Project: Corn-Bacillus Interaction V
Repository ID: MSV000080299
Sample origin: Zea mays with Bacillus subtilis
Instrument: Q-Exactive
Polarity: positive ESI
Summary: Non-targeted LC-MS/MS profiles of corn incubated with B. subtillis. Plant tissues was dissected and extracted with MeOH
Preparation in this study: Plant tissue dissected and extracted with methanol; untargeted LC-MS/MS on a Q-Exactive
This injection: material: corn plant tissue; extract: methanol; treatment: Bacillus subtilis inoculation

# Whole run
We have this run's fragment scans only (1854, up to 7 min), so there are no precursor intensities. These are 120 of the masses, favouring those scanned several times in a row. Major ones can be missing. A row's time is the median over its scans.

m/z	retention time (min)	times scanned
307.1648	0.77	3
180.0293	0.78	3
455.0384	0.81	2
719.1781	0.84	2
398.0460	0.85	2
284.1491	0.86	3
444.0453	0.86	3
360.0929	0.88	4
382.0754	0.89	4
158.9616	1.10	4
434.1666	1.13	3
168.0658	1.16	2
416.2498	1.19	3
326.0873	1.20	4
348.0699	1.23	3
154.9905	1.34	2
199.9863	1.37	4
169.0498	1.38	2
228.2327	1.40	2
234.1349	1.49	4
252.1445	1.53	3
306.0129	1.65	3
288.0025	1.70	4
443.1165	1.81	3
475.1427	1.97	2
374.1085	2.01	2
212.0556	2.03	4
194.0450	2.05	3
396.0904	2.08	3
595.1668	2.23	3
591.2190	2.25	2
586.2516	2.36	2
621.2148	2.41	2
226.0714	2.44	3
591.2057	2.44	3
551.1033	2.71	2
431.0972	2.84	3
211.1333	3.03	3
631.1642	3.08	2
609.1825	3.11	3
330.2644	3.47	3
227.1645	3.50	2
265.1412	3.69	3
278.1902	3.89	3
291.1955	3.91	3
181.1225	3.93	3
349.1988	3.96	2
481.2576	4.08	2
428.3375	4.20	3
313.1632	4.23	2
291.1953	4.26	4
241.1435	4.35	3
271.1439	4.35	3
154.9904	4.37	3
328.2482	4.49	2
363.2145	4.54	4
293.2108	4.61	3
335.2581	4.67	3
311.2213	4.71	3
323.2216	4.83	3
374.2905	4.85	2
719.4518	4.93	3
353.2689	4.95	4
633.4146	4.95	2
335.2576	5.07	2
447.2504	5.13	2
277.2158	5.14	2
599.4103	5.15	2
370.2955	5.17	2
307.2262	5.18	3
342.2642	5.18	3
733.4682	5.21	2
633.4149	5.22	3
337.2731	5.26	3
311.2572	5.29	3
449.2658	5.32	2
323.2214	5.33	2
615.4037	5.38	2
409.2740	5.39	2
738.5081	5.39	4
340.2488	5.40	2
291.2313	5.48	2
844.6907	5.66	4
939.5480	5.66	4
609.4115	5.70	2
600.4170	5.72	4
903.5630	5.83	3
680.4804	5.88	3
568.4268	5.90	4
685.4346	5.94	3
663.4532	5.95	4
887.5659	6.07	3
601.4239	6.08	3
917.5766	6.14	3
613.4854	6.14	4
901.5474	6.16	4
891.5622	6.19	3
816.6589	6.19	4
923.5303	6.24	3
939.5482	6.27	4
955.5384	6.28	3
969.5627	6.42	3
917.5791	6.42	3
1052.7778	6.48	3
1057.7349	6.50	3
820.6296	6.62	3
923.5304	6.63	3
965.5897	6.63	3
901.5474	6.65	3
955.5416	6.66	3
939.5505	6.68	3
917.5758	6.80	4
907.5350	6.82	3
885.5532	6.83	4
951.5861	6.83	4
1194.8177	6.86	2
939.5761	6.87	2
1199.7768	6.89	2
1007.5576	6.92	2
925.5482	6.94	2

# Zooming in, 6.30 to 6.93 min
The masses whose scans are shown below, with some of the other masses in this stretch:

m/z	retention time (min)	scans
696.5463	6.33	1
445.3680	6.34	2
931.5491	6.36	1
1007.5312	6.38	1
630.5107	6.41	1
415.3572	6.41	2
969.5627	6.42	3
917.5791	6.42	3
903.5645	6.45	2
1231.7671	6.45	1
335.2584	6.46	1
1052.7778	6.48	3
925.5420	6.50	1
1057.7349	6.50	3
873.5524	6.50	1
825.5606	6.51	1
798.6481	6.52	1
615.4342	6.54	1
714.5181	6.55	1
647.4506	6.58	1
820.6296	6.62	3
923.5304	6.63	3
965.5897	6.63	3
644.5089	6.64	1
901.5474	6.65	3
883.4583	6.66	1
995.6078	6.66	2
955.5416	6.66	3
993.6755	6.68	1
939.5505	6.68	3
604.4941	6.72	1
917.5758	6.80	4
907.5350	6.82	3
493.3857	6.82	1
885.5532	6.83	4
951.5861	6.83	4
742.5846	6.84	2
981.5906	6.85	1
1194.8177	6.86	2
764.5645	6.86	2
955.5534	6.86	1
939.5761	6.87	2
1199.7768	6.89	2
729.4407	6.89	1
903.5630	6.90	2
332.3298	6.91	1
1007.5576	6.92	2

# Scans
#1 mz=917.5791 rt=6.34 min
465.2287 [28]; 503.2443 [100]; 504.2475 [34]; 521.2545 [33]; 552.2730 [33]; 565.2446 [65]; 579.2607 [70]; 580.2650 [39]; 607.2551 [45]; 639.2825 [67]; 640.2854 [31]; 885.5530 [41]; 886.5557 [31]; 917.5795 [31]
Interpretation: Best ion formula, uncertain: C56H77N4O7+.
Candidates for C56H76N4O7 [M+H]+, with the chance of each:
  C=Cc1c(C)c2cc3nc(c4c5nc(cc6[nH]c(cc1[nH]2)c(C)c6CC)C(C)=C5C(=O)OC4(OC)C(=O)OC)C(CCC(=O)OCC=C(C)CCCC(C)CCCC(C)CCCC(C)C)C3C: 0.26
  C=Cc1c2[nH]c(c1C)C=C1N=C(C(=C(O)C(=O)OC)C3=NC(=CC4=NC(=C2)C(C)=C4CC)C(C)=C3C(=O)OC)C(CCC(=O)OCC=C(C)CCCC(C)CCCC(C)CCCC(C)C)C1C: 0.04
  not listed: 0.70
Assigned peaks:
  565.2446 C33H33N4O5+
  579.2607 C34H35N4O5+
  580.2650 C34H36N4O5+•
  607.2551 C35H35N4O6+
  639.2825 C36H39N4O7+
  885.5530 C55H73N4O6+ loss of CH4O
  886.5557 C55H74N4O6+•
  917.5795 precursor

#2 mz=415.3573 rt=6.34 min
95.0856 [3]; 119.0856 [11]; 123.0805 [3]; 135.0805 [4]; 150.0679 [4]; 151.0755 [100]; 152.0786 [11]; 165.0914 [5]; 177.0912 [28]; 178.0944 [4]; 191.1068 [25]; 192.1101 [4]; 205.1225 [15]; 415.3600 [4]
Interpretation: Best ion formula, uncertain: C28H47O2+. Likely class: Prenol lipids.
Candidates for C28H46O2 [M+H]+, with the chance of each:
  CC(C)=CCCC(C)CCCC(C)CCCC1(C)CCc2cc(O)c(C)c(C)c2O1: 0.28
  CC(C)=CCCC(C)CCCC(C)CCCC1(C)CCc2c(C)c(O)cc(C)c2O1: 0.13
  not listed: 0.59
Assigned peaks:
  119.0856 C9H11+
  151.0755 C9H11O2+
  165.0914 C10H13O2+
  177.0912 C11H13O2+
  191.1068 C12H15O2+
  205.1225 C13H17O2+
  415.3600 precursor

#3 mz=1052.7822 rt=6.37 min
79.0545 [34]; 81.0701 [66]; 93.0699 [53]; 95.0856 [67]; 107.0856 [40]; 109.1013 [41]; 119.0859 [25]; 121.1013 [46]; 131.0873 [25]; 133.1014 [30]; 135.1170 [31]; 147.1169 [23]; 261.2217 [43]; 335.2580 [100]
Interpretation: By mass alone: 147.1169 C11H15+, 135.1170 C10H15+, 133.1014 C10H13+, 121.1013 C9H13+, 119.0859 C9H11+, 109.1013 C8H13+, 107.0856 C8H11+, 95.0856 C7H11+, 93.0699 C7H9+, 81.0701 C6H9+, 79.0545 C6H7+. No confident formula. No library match.

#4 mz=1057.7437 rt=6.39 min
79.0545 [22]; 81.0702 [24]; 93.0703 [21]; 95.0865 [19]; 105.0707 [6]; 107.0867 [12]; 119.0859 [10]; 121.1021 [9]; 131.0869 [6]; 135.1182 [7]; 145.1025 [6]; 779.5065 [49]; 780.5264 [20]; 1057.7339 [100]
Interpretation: By mass alone: 121.1021 C9H13+, 119.0859 C9H11+, 105.0707 C8H9+, 95.0865 C7H11+, 93.0703 C7H9+, 81.0702 C6H9+, 79.0545 C6H7+. No confident formula. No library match.

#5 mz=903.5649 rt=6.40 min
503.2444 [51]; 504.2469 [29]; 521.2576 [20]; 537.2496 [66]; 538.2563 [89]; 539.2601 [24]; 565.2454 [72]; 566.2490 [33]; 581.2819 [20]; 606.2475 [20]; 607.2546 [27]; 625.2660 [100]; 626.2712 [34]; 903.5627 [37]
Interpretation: Tentatively C=Cc1c(C)c2cc3nc(c4c5nc(cc6[nH]c(cc1[nH]2)c(C)c6CC)C(C)=C5C(=O)OC4(O)C(=O)OC)C(CCC(=O)OCC=C(C)CCCC(C)CCCC(C)CCCC(C)C)C3C or a related isomer (C55H74N4O7, [M+H]+).
Assigned peaks:
  504.2469 C29H34N3O5+
  521.2576 C32H33N4O3+
  537.2496 C32H33N4O4+
  565.2454 C33H33N4O5+
  606.2475 C37H36NO7+
  607.2546 C35H35N4O6+
  625.2660 C35H37N4O7+
  903.5627 precursor

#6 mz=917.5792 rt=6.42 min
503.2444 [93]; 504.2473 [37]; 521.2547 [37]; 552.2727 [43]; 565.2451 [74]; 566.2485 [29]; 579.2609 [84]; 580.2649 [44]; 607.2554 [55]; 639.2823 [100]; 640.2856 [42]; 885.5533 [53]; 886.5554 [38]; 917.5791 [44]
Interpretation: Best ion formula, uncertain: C56H77N4O7+.
Candidates for C56H76N4O7 [M+H]+, with the chance of each:
  C=Cc1c(C)c2cc3nc(c4c5nc(cc6[nH]c(cc1[nH]2)c(C)c6CC)C(C)=C5C(=O)OC4(OC)C(=O)OC)C(CCC(=O)OCC=C(C)CCCC(C)CCCC(C)CCCC(C)C)C3C: 0.26
  C=Cc1c2[nH]c(c1C)C=C1N=C(C(=C(O)C(=O)OC)C3=NC(=CC4=NC(=C2)C(C)=C4CC)C(C)=C3C(=O)OC)C(CCC(=O)OCC=C(C)CCCC(C)CCCC(C)CCCC(C)C)C1C: 0.04
  not listed: 0.70
Assigned peaks:
  565.2451 C33H33N4O5+
  579.2609 C34H35N4O5+
  580.2649 C34H36N4O5+•
  607.2554 C35H35N4O6+
  639.2823 C36H39N4O7+
  885.5533 C55H73N4O6+ loss of CH4O
  886.5554 C55H74N4O6+•
  917.5791 precursor

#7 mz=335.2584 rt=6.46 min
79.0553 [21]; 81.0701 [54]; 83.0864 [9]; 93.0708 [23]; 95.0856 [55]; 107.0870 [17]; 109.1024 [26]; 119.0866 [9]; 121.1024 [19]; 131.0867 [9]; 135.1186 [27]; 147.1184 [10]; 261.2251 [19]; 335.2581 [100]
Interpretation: Tentatively the lipid MG 18:3 (C21H36O4, [M+H-H2O]+).
Assigned peaks:
  79.0553 C6H7+
  81.0701 C6H9+
  83.0864 C6H11+
  93.0708 C7H9+
  95.0856 C7H11+
  119.0866 C9H11+
  335.2581 precursor

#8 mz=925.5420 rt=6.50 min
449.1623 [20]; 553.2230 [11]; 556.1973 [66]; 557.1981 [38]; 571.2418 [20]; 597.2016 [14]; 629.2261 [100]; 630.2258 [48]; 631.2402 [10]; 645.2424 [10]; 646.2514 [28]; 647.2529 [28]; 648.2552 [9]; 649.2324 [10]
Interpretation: Appears at about the same time as scan 5, and together they fit one molecule, C55H74N4O7, as [M+H]+ there and [M+Na]+ here. From this scan alone: No confident formula. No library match.

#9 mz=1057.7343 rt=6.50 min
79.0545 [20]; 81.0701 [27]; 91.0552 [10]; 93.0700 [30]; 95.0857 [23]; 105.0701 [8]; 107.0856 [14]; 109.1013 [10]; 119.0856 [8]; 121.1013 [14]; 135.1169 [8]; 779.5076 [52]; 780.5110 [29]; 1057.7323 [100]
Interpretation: By mass alone: 135.1169 C10H15+, 121.1013 C9H13+, 119.0856 C9H11+, 109.1013 C8H13+, 107.0856 C8H11+, 105.0701 C8H9+, 95.0857 C7H11+, 93.0700 C7H9+, 91.0552 C7H7+, 81.0701 C6H9+, 79.0545 C6H7+. No confident formula. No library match.

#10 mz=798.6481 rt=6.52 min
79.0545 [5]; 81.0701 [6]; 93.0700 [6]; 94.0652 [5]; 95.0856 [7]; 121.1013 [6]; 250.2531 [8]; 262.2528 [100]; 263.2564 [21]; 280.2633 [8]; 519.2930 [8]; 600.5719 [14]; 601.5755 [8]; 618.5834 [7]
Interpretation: Tentatively the lipid HexCer 40:2;O3 (C46H87NO9, [M+H]+).
Assigned peaks:
  79.0545 C6H7+
  81.0701 C6H9+
  93.0700 C7H9+
  94.0652 C6H8N+
  95.0856 C7H11+
  121.1013 C9H13+
  250.2531 C17H32N+
  262.2528 C18H32N+
  280.2633 C18H34NO+
  600.5719 C40H74NO2+ loss of C6H14O7
  601.5755 C37H77O5+ loss of C9H11NO4
  618.5834 C40H76NO3+ loss of C6H12O6

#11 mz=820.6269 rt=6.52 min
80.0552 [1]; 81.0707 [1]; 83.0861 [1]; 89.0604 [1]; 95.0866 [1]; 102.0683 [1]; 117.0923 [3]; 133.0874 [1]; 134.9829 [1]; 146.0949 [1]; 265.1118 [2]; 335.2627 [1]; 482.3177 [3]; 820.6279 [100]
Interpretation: By mass alone: 95.0866 C7H11+, 89.0604 C4H9O2+, 83.0861 C6H11+, 81.0707 C6H9+. No confident formula. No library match.

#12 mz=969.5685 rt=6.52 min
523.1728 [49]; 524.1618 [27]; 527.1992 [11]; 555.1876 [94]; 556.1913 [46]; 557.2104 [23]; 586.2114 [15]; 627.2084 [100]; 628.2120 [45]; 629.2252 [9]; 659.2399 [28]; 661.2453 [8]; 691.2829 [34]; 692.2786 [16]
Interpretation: Best ion formula, uncertain: C57H78N4NaO8+. This ion alone may not settle the call.
Assigned peaks:
  557.2104 C35H29N2O5+
  586.2114 C34H31N2NaO6+•
  627.2084 C36H32N2NaO7+
  629.2252 C36H34N2NaO7+
  659.2399 C37H36N2NaO8+
  691.2829 C38H42N3NaO8+•
  692.2786 C37H41N4NaO8+•

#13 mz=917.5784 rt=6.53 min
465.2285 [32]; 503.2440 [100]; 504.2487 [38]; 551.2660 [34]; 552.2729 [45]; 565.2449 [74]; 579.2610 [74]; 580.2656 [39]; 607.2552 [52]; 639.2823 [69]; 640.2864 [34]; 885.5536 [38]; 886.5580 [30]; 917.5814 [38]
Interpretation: Best ion formula, uncertain: C56H77N4O7+.
Candidates for C56H76N4O7 [M+H]+, with the chance of each:
  C=Cc1c(C)c2cc3nc(c4c5nc(cc6[nH]c(cc1[nH]2)c(C)c6CC)C(C)=C5C(=O)OC4(OC)C(=O)OC)C(CCC(=O)OCC=C(C)CCCC(C)CCCC(C)CCCC(C)C)C3C: 0.27
  C=Cc1c2[nH]c(c1C)C=C1N=C(C(=C(O)C(=O)OC)C3=NC(=CC4=NC(=C2)C(C)=C4CC)C(C)=C3C(=O)OC)C(CCC(=O)OCC=C(C)CCCC(C)CCCC(C)CCCC(C)C)C1C: 0.04
  not listed: 0.69
Assigned peaks:
  551.2660 C33H35N4O4+
  565.2449 C33H33N4O5+
  579.2610 C34H35N4O5+
  580.2656 C34H36N4O5+•
  607.2552 C35H35N4O6+
  639.2823 C36H39N4O7+
  640.2864 C36H40N4O7+•
  885.5536 C55H73N4O6+ loss of CH4O
  886.5580 C55H74N4O6+•
  917.5814 precursor

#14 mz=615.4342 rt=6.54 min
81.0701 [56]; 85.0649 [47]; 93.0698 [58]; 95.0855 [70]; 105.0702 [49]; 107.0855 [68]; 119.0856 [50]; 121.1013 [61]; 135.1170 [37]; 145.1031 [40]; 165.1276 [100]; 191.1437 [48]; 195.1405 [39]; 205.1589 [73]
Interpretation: By mass alone: 135.1170 C10H15+, 121.1013 C9H13+, 119.0856 C9H11+, 107.0855 C8H11+, 105.0702 C8H9+, 95.0855 C7H11+, 93.0698 C7H9+, 81.0701 C6H9+. No confident formula. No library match.

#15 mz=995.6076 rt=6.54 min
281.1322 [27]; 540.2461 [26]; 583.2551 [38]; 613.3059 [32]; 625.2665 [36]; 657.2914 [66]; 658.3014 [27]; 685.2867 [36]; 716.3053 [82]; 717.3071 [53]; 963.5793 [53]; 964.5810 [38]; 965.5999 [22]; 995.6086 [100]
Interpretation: Neutral losses: CH2O to 965.5999, CH4O to 963.5793. No confident formula. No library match.

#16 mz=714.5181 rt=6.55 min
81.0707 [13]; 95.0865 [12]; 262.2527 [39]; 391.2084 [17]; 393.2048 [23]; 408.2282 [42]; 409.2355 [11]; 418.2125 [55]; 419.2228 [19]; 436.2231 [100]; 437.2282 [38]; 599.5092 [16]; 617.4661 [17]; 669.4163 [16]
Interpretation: By mass alone: 95.0865 C7H11+, 81.0707 C6H9+. No confident formula. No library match.

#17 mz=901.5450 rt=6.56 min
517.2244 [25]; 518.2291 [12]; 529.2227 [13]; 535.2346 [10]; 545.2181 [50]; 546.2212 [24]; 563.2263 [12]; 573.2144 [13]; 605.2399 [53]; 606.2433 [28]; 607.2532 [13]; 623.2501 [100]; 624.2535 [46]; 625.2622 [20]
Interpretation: Likely formula C55H72N4O7 ([M+H]+, ion C55H73N4O7+). Likely class: Tetrapyrroles and derivatives.
Candidates for C55H72N4O7 [M+H]+, with the chance of each:
  C=Cc1c(C)c2cc3nc(c4c5[nH]c(cc6nc(cc1[nH]2)C(C=O)=C6CC)c(C)c5C(=O)C4(O)C(=O)OC)C(CCC(=O)OCC=C(C)CCCC(C)CCCC(C)CCCC(C)C)C3C: 0.25
  not listed: 0.75
Assigned peaks:
  535.2346 C32H31N4O4+
  545.2181 C33H29N4O4+
  563.2263 C33H31N4O5+
  573.2144 C34H29N4O5+
  605.2399 C35H33N4O6+
  607.2532 C35H35N4O6+
  623.2501 C35H35N4O7+
  625.2622 C35H37N4O7+

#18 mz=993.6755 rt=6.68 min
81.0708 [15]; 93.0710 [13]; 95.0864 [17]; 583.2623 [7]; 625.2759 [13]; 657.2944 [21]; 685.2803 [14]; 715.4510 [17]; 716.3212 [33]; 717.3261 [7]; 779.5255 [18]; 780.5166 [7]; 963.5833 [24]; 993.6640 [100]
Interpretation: By mass alone: 95.0864 C7H11+, 81.0708 C6H9+. No confident formula. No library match.

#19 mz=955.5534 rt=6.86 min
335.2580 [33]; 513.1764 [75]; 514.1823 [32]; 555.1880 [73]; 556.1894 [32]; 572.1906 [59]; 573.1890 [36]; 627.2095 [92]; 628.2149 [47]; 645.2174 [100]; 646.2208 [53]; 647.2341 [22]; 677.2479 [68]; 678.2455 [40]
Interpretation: No confident formula. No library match.

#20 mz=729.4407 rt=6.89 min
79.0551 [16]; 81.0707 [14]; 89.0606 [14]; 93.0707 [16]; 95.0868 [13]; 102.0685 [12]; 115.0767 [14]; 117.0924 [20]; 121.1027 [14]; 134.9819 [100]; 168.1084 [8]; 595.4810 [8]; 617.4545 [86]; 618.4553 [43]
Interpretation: By mass alone: 93.0707 C7H9+, 89.0606 C4H9O2+, 81.0707 C6H9+, 79.0551 C6H7+. No confident formula. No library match.

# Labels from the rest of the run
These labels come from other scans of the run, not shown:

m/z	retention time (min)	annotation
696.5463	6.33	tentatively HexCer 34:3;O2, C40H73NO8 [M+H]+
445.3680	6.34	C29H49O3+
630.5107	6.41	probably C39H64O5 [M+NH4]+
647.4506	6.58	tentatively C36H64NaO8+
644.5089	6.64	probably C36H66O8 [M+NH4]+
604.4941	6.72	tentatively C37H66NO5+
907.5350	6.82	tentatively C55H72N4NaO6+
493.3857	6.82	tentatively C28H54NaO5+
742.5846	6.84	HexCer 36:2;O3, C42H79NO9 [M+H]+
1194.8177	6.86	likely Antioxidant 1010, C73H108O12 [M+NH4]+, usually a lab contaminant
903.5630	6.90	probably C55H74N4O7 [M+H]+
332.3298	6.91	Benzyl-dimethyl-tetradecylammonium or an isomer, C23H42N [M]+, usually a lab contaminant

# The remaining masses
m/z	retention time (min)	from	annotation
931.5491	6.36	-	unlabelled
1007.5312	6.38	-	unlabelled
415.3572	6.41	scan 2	tentatively C28H47O2+
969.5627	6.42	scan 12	tentatively C57H78N4NaO8+
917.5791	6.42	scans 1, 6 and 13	tentatively C56H77N4O7+
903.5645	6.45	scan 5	tentatively C=Cc1c(C)c2cc3nc(c4c5nc(cc6[nH]c(cc1[nH]2)c(C)c6CC)C(C)=C5C(=O)OC4(O)C(=O)OC)C(CCC(=O)OCC=C(C)CCCC(C)CCCC(C)CCCC(C)C)C3C or an isomer, C55H74N4O7 [M+H]+
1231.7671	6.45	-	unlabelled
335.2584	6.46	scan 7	tentatively MG 18:3, C21H36O4 [M+H-H2O]+
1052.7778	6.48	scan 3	unlabelled
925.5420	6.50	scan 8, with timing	probably [M+Na]+ of the molecule that gives 903.5645 (C55H74N4O7)
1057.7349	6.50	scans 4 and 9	unlabelled
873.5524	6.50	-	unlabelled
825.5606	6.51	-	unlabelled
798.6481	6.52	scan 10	tentatively HexCer 40:2;O3, C46H87NO9 [M+H]+
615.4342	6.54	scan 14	unlabelled
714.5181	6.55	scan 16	unlabelled
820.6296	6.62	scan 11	unlabelled
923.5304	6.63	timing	probably [M+Na]+ of the molecule that gives 901.5474 (C55H72N4O7)
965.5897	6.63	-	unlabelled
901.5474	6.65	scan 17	probably C55H72N4O7 [M+H]+
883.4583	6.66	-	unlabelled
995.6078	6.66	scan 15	unlabelled
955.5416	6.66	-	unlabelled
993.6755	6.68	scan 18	unlabelled
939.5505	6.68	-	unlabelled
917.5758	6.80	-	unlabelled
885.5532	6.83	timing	probably [M+H-H2O]+ of the molecule that gives 903.5630 (C55H74N4O7)
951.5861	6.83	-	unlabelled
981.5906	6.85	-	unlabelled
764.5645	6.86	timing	probably [M+Na]+ of the molecule that gives 742.5846 (HexCer 36:2;O3)
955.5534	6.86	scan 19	unlabelled
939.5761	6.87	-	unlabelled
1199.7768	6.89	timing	probably [M+Na]+ of the molecule that gives 1194.8177 (likely Antioxidant 1010), usually a lab contaminant
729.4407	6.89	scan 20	unlabelled
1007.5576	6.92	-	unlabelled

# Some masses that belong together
- At 6.45 min, 2 masses probably come from one molecule, tentatively C=Cc1c(C)c2cc3nc(c4c5nc(cc6[nH]c(cc1[nH]2)c(C)c6CC)C(C)=C5C(=O)OC4(O)C(=O)OC)C(CCC(=O)OCC=C(C)CCCC(C)CCCC(C)CCCC(C)C)C3C or an isomer (C55H74N4O7): 903.5645 [M+H]+ and 925.5420 [M+Na]+.
- At 6.65 min, 2 masses probably come from one molecule, C55H72N4O7: 901.5474 [M+H]+ and 923.5304 [M+Na]+.
- At 6.84 min, 2 masses probably come from one molecule, HexCer 36:2;O3 (C42H79NO9): 742.5846 [M+H]+ and 764.5645 [M+Na]+.
- At 6.86 min, 2 masses probably come from one molecule, likely Antioxidant 1010 (C73H108O12), usually a lab contaminant: 1194.8177 [M+NH4]+ and 1199.7768 [M+Na]+.
- At 6.90 min, 2 masses probably come from one molecule, C55H74N4O7: 903.5630 [M+H]+ and 885.5532 [M+H-H2O]+.